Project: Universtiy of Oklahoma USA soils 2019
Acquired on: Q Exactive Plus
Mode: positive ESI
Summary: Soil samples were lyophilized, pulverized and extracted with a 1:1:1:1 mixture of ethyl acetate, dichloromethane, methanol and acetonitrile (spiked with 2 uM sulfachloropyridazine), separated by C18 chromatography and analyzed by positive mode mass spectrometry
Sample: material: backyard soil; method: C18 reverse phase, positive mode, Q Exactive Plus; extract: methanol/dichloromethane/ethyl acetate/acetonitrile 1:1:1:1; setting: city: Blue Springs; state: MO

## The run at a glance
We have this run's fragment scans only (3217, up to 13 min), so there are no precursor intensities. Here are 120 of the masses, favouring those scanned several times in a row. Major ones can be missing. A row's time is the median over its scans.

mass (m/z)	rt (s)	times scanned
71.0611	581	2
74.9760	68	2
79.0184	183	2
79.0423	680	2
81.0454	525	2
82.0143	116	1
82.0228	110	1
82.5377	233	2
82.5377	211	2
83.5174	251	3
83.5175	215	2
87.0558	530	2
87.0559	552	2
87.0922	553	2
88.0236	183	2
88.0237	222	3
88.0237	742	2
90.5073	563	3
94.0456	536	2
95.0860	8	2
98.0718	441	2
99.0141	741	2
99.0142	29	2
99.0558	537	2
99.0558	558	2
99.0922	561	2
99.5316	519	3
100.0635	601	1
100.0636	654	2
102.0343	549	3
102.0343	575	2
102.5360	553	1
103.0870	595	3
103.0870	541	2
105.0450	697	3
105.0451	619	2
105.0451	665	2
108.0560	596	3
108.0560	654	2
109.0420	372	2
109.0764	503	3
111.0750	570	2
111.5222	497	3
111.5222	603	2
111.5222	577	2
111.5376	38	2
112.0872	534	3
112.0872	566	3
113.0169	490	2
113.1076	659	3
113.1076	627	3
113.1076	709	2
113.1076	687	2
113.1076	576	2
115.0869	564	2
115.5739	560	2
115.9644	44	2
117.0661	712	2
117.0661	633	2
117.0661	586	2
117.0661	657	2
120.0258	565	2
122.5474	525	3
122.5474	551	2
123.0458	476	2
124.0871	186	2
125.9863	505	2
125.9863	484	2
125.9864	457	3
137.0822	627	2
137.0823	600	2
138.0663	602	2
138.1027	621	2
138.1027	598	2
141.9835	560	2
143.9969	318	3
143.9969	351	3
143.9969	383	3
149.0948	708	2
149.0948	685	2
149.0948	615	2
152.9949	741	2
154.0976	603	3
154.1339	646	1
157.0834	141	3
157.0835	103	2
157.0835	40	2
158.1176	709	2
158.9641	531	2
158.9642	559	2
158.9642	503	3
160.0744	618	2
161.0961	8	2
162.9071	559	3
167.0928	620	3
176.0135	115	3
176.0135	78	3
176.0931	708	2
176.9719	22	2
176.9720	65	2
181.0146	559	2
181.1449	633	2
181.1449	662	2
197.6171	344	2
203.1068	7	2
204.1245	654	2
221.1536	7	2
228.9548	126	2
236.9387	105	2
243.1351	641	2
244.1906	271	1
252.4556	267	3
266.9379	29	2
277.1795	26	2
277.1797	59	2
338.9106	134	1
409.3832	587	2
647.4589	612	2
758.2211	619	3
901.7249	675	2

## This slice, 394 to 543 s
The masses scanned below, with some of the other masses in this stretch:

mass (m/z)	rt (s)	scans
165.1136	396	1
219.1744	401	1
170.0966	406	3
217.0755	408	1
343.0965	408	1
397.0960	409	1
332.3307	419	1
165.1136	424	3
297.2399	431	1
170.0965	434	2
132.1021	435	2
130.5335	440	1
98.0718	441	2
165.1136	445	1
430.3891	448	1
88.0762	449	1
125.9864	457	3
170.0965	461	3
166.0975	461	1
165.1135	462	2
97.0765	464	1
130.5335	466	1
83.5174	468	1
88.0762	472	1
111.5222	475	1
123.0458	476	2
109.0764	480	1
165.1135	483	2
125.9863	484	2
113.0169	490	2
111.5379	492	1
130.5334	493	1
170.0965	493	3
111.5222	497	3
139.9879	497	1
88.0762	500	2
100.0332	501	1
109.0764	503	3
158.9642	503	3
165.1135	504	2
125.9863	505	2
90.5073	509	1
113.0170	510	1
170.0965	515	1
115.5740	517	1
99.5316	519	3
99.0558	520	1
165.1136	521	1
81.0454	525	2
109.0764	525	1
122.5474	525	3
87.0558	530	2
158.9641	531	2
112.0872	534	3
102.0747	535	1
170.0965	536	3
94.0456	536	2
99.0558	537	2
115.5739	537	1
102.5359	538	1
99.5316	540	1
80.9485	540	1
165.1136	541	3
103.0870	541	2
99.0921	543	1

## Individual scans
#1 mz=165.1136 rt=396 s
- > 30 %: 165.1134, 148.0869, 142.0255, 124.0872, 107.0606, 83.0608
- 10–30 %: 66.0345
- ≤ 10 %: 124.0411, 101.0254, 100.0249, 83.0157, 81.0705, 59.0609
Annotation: The ion is C8H13N4+. Confidence 1.00.
Peak formulas, by exact mass:
165.1134: C8H13N4+ precursor
148.0869: C8H10N3+ loss of NH3
124.0872: C6H10N3+ loss of C2H3N
107.0606: C6H7N2+ loss of C2H6N2
83.0608: C4H7N2+ loss of C4H6N2
81.0705: C6H9+ loss of C2H4N4
66.0345: C4H4N+ loss of C4H9N3
59.0609: C2H7N2+ loss of C6H6N2

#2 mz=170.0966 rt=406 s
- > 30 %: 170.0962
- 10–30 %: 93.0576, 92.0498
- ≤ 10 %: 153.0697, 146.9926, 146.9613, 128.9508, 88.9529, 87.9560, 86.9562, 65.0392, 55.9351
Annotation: The ion is C12H12N+. Confidence 1.00. Likely class: Benzene and substituted derivatives.
Peak formulas, by exact mass:
170.0962: C12H12N+ precursor
153.0697: C12H9+ loss of NH3
93.0576: C6H7N+•
92.0498: C6H6N+ loss of C6H6
65.0392: C5H5+ loss of C7H7N

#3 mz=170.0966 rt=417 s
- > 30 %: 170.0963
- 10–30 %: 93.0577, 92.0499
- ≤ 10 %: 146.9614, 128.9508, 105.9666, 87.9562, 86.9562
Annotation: The ion is C12H12N+. Confidence 1.00. Likely class: Benzene and substituted derivatives.
Peak formulas, by exact mass:
170.0963: C12H12N+ precursor
93.0577: C6H7N+•
92.0499: C6H6N+ loss of C6H6

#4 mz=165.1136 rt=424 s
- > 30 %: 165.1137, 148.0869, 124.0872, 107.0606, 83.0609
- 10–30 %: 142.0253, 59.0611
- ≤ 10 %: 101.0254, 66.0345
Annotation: The ion is C8H13N4+. Confidence 1.00.
Peak formulas, by exact mass:
165.1137: C8H13N4+ precursor
148.0869: C8H10N3+ loss of NH3
124.0872: C6H10N3+ loss of C2H3N
107.0606: C6H7N2+ loss of C2H6N2
83.0609: C4H7N2+ loss of C4H6N2
66.0345: C4H4N+ loss of C4H9N3
59.0611: C2H7N2+ loss of C6H6N2

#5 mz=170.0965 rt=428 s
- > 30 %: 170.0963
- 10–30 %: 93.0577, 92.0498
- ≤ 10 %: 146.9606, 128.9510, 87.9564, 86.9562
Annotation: The ion is C12H12N+. Confidence 1.00.
Peak formulas, by exact mass:
170.0963: C12H12N+ precursor
93.0577: C6H7N+•
92.0498: C6H6N+ loss of C6H6

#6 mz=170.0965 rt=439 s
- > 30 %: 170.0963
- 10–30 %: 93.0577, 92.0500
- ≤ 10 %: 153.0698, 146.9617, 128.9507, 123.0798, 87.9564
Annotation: The ion is C12H12N+. Confidence 1.00. Likely class: Benzene and substituted derivatives.
Peak formulas, by exact mass:
170.0963: C12H12N+ precursor
153.0698: C12H9+ loss of NH3
93.0577: C6H7N+•
92.0500: C6H6N+ loss of C6H6

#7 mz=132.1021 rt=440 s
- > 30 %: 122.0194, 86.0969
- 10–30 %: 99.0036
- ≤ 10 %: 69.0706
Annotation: Likely formula C6H13NO2 ([M+H]+, ion C6H14NO2+). Confidence 0.99. Likely class: Carboxylic acids and derivatives.
Peak formulas, by exact mass:
86.0969: C5H12N+ loss of CH2O2
69.0706: C5H9+ loss of CH5NO2
Ranked candidates for C6H13NO2 [M+H]+:
Leucine, CC(C)CC(N)C(=O)O (30%)
Isoleucine, CCC(C)C(N)C(=O)O (13%)
Norleucine, CCCCC(N)C(=O)O (3%)
other (54%)

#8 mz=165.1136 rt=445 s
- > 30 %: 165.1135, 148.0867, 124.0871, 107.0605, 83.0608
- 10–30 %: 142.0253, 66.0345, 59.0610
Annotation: The ion is C8H13N4+. Confidence 1.00.
Peak formulas, by exact mass:
165.1135: C8H13N4+ precursor
148.0867: C8H10N3+ loss of NH3
124.0871: C6H10N3+ loss of C2H3N
107.0605: C6H7N2+ loss of C2H6N2
83.0608: C4H7N2+ loss of C4H6N2
66.0345: C4H4N+ loss of C4H9N3
59.0610: C2H7N2+ loss of C6H6N2

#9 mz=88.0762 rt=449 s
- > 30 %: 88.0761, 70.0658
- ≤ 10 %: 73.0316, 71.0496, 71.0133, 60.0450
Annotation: Likely formula C4H9NO ([M+H]+, ion C4H10NO+). Confidence 0.97.
Peak formulas, by exact mass:
88.0761: C4H10NO+ precursor
71.0496: C4H7O+ loss of NH3
70.0658: C4H8N+ loss of H2O
60.0450: C2H6NO+ loss of C2H4
Ranked candidates for C4H9NO [M+H]+:
2-(1-Aziridinyl)ethanol, OCCN1CC1 (32%)
pyrrolidin-3-ol, OC1CCNC1 (6%)
3-aminobutan-2-one, CC(=O)C(C)N (5%)
other (57%)

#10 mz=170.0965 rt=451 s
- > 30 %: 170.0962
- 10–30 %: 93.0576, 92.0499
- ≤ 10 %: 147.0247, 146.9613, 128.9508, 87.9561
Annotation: The ion is C12H12N+. Confidence 1.00. Likely class: Benzene and substituted derivatives.
Peak formulas, by exact mass:
170.0962: C12H12N+ precursor
93.0576: C6H7N+•
92.0499: C6H6N+ loss of C6H6

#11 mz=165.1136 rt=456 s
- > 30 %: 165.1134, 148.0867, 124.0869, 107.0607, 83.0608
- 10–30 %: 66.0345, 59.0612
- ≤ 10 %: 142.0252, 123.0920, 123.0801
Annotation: The ion is C8H13N4+. Confidence 1.00.
Peak formulas, by exact mass:
165.1134: C8H13N4+ precursor
148.0867: C8H10N3+ loss of NH3
124.0869: C6H10N3+ loss of C2H3N
123.0920: C7H11N2+ loss of CH2N2
107.0607: C6H7N2+ loss of C2H6N2
83.0608: C4H7N2+ loss of C4H6N2
66.0345: C4H4N+ loss of C4H9N3
59.0612: C2H7N2+ loss of C6H6N2

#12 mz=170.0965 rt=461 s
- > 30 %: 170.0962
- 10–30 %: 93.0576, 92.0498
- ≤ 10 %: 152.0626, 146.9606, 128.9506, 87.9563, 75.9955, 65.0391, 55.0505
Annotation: The ion is C12H12N+. Confidence 1.00. Likely class: Benzene and substituted derivatives.
Peak formulas, by exact mass:
170.0962: C12H12N+ precursor
93.0576: C6H7N+•
92.0498: C6H6N+ loss of C6H6
65.0391: C5H5+ loss of C7H7N

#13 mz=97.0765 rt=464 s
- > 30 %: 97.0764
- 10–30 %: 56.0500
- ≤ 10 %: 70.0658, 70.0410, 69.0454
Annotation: The ion is C5H9N2+. Confidence 1.00. Likely class: Azoles.
Peak formulas, by exact mass:
97.0764: C5H9N2+ precursor
70.0658: C4H8N+ loss of HCN
69.0454: C3H5N2+ loss of C2H4
56.0500: C3H6N+ loss of C2H3N

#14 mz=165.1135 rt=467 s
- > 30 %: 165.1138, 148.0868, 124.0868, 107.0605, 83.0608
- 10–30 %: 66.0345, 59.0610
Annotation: The ion is C8H13N4+. Confidence 1.00.
Peak formulas, by exact mass:
165.1138: C8H13N4+ precursor
148.0868: C8H10N3+ loss of NH3
124.0868: C6H10N3+ loss of C2H3N
107.0605: C6H7N2+ loss of C2H6N2
83.0608: C4H7N2+ loss of C4H6N2
66.0345: C4H4N+ loss of C4H9N3
59.0610: C2H7N2+ loss of C6H6N2

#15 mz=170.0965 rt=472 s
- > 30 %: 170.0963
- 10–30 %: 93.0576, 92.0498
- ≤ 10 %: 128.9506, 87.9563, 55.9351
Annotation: The ion is C12H12N+. Confidence 1.00. Likely class: Benzene and substituted derivatives.
Peak formulas, by exact mass:
170.0963: C12H12N+ precursor
93.0576: C6H7N+•
92.0498: C6H6N+ loss of C6H6

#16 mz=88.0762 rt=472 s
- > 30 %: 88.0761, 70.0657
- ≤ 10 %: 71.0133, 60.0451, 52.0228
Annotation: Likely formula C4H9NO ([M+H]+, ion C4H10NO+). Confidence 0.97.
Peak formulas, by exact mass:
88.0761: C4H10NO+ precursor
70.0657: C4H8N+ loss of H2O
60.0451: C2H6NO+ loss of C2H4
Ranked candidates for C4H9NO [M+H]+:
2-(1-Aziridinyl)ethanol, OCCN1CC1 (32%)
pyrrolidin-3-ol, OC1CCNC1 (6%)
3-aminobutan-2-one, CC(=O)C(C)N (5%)
other (57%)

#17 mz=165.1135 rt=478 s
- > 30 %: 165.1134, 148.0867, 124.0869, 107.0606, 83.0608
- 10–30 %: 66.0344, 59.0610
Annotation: The ion is C8H13N4+. Confidence 1.00.
Peak formulas, by exact mass:
165.1134: C8H13N4+ precursor
148.0867: C8H10N3+ loss of NH3
124.0869: C6H10N3+ loss of C2H3N
107.0606: C6H7N2+ loss of C2H6N2
83.0608: C4H7N2+ loss of C4H6N2
66.0344: C4H4N+ loss of C4H9N3
59.0610: C2H7N2+ loss of C6H6N2

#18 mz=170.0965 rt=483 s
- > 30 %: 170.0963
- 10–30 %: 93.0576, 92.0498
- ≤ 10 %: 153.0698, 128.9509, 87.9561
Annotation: The ion is C12H12N+. Confidence 1.00. Likely class: Benzene and substituted derivatives.
Peak formulas, by exact mass:
170.0963: C12H12N+ precursor
153.0698: C12H9+ loss of NH3
93.0576: C6H7N+•
92.0498: C6H6N+ loss of C6H6

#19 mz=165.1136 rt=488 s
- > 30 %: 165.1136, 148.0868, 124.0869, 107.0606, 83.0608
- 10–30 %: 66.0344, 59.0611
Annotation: The ion is C8H13N4+. Confidence 1.00.
Peak formulas, by exact mass:
165.1136: C8H13N4+ precursor
148.0868: C8H10N3+ loss of NH3
124.0869: C6H10N3+ loss of C2H3N
107.0606: C6H7N2+ loss of C2H6N2
83.0608: C4H7N2+ loss of C4H6N2
66.0344: C4H4N+ loss of C4H9N3
59.0611: C2H7N2+ loss of C6H6N2

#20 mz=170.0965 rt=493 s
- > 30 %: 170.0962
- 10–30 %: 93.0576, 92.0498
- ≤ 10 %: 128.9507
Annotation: The ion is C12H12N+. Confidence 1.00.
Peak formulas, by exact mass:
170.0962: C12H12N+ precursor
93.0576: C6H7N+•
92.0498: C6H6N+ loss of C6H6

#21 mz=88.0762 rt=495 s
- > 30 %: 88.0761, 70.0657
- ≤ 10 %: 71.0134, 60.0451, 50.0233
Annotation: Likely formula C4H9NO ([M+H]+, ion C4H10NO+). Confidence 0.97.
Peak formulas, by exact mass:
88.0761: C4H10NO+ precursor
70.0657: C4H8N+ loss of H2O
60.0451: C2H6NO+ loss of C2H4
Ranked candidates for C4H9NO [M+H]+:
2-(1-Aziridinyl)ethanol, OCCN1CC1 (32%)
pyrrolidin-3-ol, OC1CCNC1 (6%)
3-aminobutan-2-one, CC(=O)C(C)N (5%)
other (57%)

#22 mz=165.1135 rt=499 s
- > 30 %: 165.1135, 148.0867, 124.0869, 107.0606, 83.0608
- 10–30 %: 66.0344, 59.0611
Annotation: The ion is C8H13N4+. Confidence 1.00.
Peak formulas, by exact mass:
165.1135: C8H13N4+ precursor
148.0867: C8H10N3+ loss of NH3
124.0869: C6H10N3+ loss of C2H3N
107.0606: C6H7N2+ loss of C2H6N2
83.0608: C4H7N2+ loss of C4H6N2
66.0344: C4H4N+ loss of C4H9N3
59.0611: C2H7N2+ loss of C6H6N2

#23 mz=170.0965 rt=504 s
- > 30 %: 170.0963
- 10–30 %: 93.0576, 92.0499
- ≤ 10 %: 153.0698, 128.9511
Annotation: The ion is C12H12N+. Confidence 1.00. Likely class: Benzene and substituted derivatives.
Peak formulas, by exact mass:
170.0963: C12H12N+ precursor
153.0698: C12H9+ loss of NH3
93.0576: C6H7N+•
92.0499: C6H6N+ loss of C6H6

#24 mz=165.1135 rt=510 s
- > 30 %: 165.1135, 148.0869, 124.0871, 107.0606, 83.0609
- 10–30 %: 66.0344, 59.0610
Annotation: The ion is C8H13N4+. Confidence 1.00.
Peak formulas, by exact mass:
165.1135: C8H13N4+ precursor
148.0869: C8H10N3+ loss of NH3
124.0871: C6H10N3+ loss of C2H3N
107.0606: C6H7N2+ loss of C2H6N2
83.0609: C4H7N2+ loss of C4H6N2
66.0344: C4H4N+ loss of C4H9N3
59.0610: C2H7N2+ loss of C6H6N2

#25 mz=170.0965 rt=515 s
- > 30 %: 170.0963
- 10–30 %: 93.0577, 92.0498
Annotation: The ion is C12H12N+. Confidence 1.00. Likely class: Benzene and substituted derivatives.
Peak formulas, by exact mass:
170.0963: C12H12N+ precursor
93.0577: C6H7N+•
92.0498: C6H6N+ loss of C6H6

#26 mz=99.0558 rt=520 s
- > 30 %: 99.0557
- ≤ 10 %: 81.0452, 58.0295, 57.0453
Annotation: The ion is C4H7N2O+. Confidence 0.98.
Peak formulas, by exact mass:
99.0557: C4H7N2O+ precursor
81.0452: C4H5N2+ loss of H2O
58.0295: C2H4NO+ loss of C2H3N
57.0453: C2H5N2+ loss of C2H2O

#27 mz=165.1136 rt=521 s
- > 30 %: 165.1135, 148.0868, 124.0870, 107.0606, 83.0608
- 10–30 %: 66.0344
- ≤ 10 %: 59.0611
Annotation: The ion is C8H13N4+. Confidence 1.00.
Peak formulas, by exact mass:
165.1135: C8H13N4+ precursor
148.0868: C8H10N3+ loss of NH3
124.0870: C6H10N3+ loss of C2H3N
107.0606: C6H7N2+ loss of C2H6N2
83.0608: C4H7N2+ loss of C4H6N2
66.0344: C4H4N+ loss of C4H9N3
59.0611: C2H7N2+ loss of C6H6N2

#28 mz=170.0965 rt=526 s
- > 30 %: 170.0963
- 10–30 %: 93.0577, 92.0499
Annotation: The ion is C12H12N+. Confidence 1.00. Likely class: Benzene and substituted derivatives.
Peak formulas, by exact mass:
170.0963: C12H12N+ precursor
93.0577: C6H7N+•
92.0499: C6H6N+ loss of C6H6

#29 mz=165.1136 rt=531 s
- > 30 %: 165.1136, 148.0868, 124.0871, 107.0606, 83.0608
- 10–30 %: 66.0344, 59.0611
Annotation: The ion is C8H13N4+. Confidence 1.00.
Peak formulas, by exact mass:
165.1136: C8H13N4+ precursor
148.0868: C8H10N3+ loss of NH3
124.0871: C6H10N3+ loss of C2H3N
107.0606: C6H7N2+ loss of C2H6N2
83.0608: C4H7N2+ loss of C4H6N2
66.0344: C4H4N+ loss of C4H9N3
59.0611: C2H7N2+ loss of C6H6N2

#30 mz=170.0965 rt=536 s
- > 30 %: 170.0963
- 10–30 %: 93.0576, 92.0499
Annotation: The ion is C12H12N+. Confidence 1.00. Likely class: Benzene and substituted derivatives.
Peak formulas, by exact mass:
170.0963: C12H12N+ precursor
93.0576: C6H7N+•
92.0499: C6H6N+ loss of C6H6

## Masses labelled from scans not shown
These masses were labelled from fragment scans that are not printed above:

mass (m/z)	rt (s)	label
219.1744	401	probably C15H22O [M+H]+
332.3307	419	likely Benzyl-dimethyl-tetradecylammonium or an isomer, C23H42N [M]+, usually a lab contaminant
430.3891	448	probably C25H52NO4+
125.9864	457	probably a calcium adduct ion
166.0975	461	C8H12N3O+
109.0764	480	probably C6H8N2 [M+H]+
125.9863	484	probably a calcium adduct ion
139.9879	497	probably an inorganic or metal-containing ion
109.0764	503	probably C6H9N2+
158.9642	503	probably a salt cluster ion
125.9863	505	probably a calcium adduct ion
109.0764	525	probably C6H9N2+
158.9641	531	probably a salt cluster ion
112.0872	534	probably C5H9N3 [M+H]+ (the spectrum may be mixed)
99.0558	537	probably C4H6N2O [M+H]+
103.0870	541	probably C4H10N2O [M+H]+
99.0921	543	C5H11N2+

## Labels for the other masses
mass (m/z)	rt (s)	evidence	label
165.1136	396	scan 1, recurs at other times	C8H13N4+ (perhaps background, or a peak's tail)
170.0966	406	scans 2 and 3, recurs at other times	C12H12N+ (perhaps background, or a peak's tail)
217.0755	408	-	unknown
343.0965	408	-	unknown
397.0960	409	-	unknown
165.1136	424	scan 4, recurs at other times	C8H13N4+ (perhaps background, or a peak's tail)
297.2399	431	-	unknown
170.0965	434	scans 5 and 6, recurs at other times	C12H12N+ (perhaps background, or a peak's tail)
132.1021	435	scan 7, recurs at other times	probably C6H13NO2 [M+H]+ (perhaps background, or a peak's tail)
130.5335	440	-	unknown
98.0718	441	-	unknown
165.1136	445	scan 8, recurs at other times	C8H13N4+ (perhaps background, or a peak's tail)
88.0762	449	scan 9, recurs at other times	probably C4H9NO [M+H]+ (perhaps background, or a peak's tail)
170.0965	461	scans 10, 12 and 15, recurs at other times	C12H12N+ (perhaps background, or a peak's tail)
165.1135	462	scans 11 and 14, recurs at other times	C8H13N4+ (perhaps background, or a peak's tail)
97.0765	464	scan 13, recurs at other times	C5H9N2+ (perhaps background, or a peak's tail)
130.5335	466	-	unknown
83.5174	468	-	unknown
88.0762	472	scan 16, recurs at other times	probably C4H9NO [M+H]+ (perhaps background, or a peak's tail)
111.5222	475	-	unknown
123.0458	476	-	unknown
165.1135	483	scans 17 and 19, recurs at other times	C8H13N4+ (perhaps background, or a peak's tail)
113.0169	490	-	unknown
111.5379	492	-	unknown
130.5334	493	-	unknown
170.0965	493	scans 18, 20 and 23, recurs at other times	C12H12N+ (perhaps background, or a peak's tail)
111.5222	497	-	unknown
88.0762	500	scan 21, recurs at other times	probably C4H9NO [M+H]+ (perhaps background, or a peak's tail)
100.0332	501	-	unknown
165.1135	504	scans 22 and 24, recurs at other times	C8H13N4+ (perhaps background, or a peak's tail)
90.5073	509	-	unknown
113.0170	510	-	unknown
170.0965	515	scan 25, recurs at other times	C12H12N+ (perhaps background, or a peak's tail)
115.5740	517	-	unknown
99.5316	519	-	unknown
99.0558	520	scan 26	C4H7N2O+
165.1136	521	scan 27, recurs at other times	C8H13N4+ (perhaps background, or a peak's tail)
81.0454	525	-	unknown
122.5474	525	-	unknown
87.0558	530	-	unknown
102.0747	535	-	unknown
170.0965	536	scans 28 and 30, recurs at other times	C12H12N+ (perhaps background, or a peak's tail)
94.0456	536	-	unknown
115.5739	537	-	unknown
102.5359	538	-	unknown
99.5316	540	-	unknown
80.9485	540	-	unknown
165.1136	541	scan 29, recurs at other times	C8H13N4+ (perhaps background, or a peak's tail)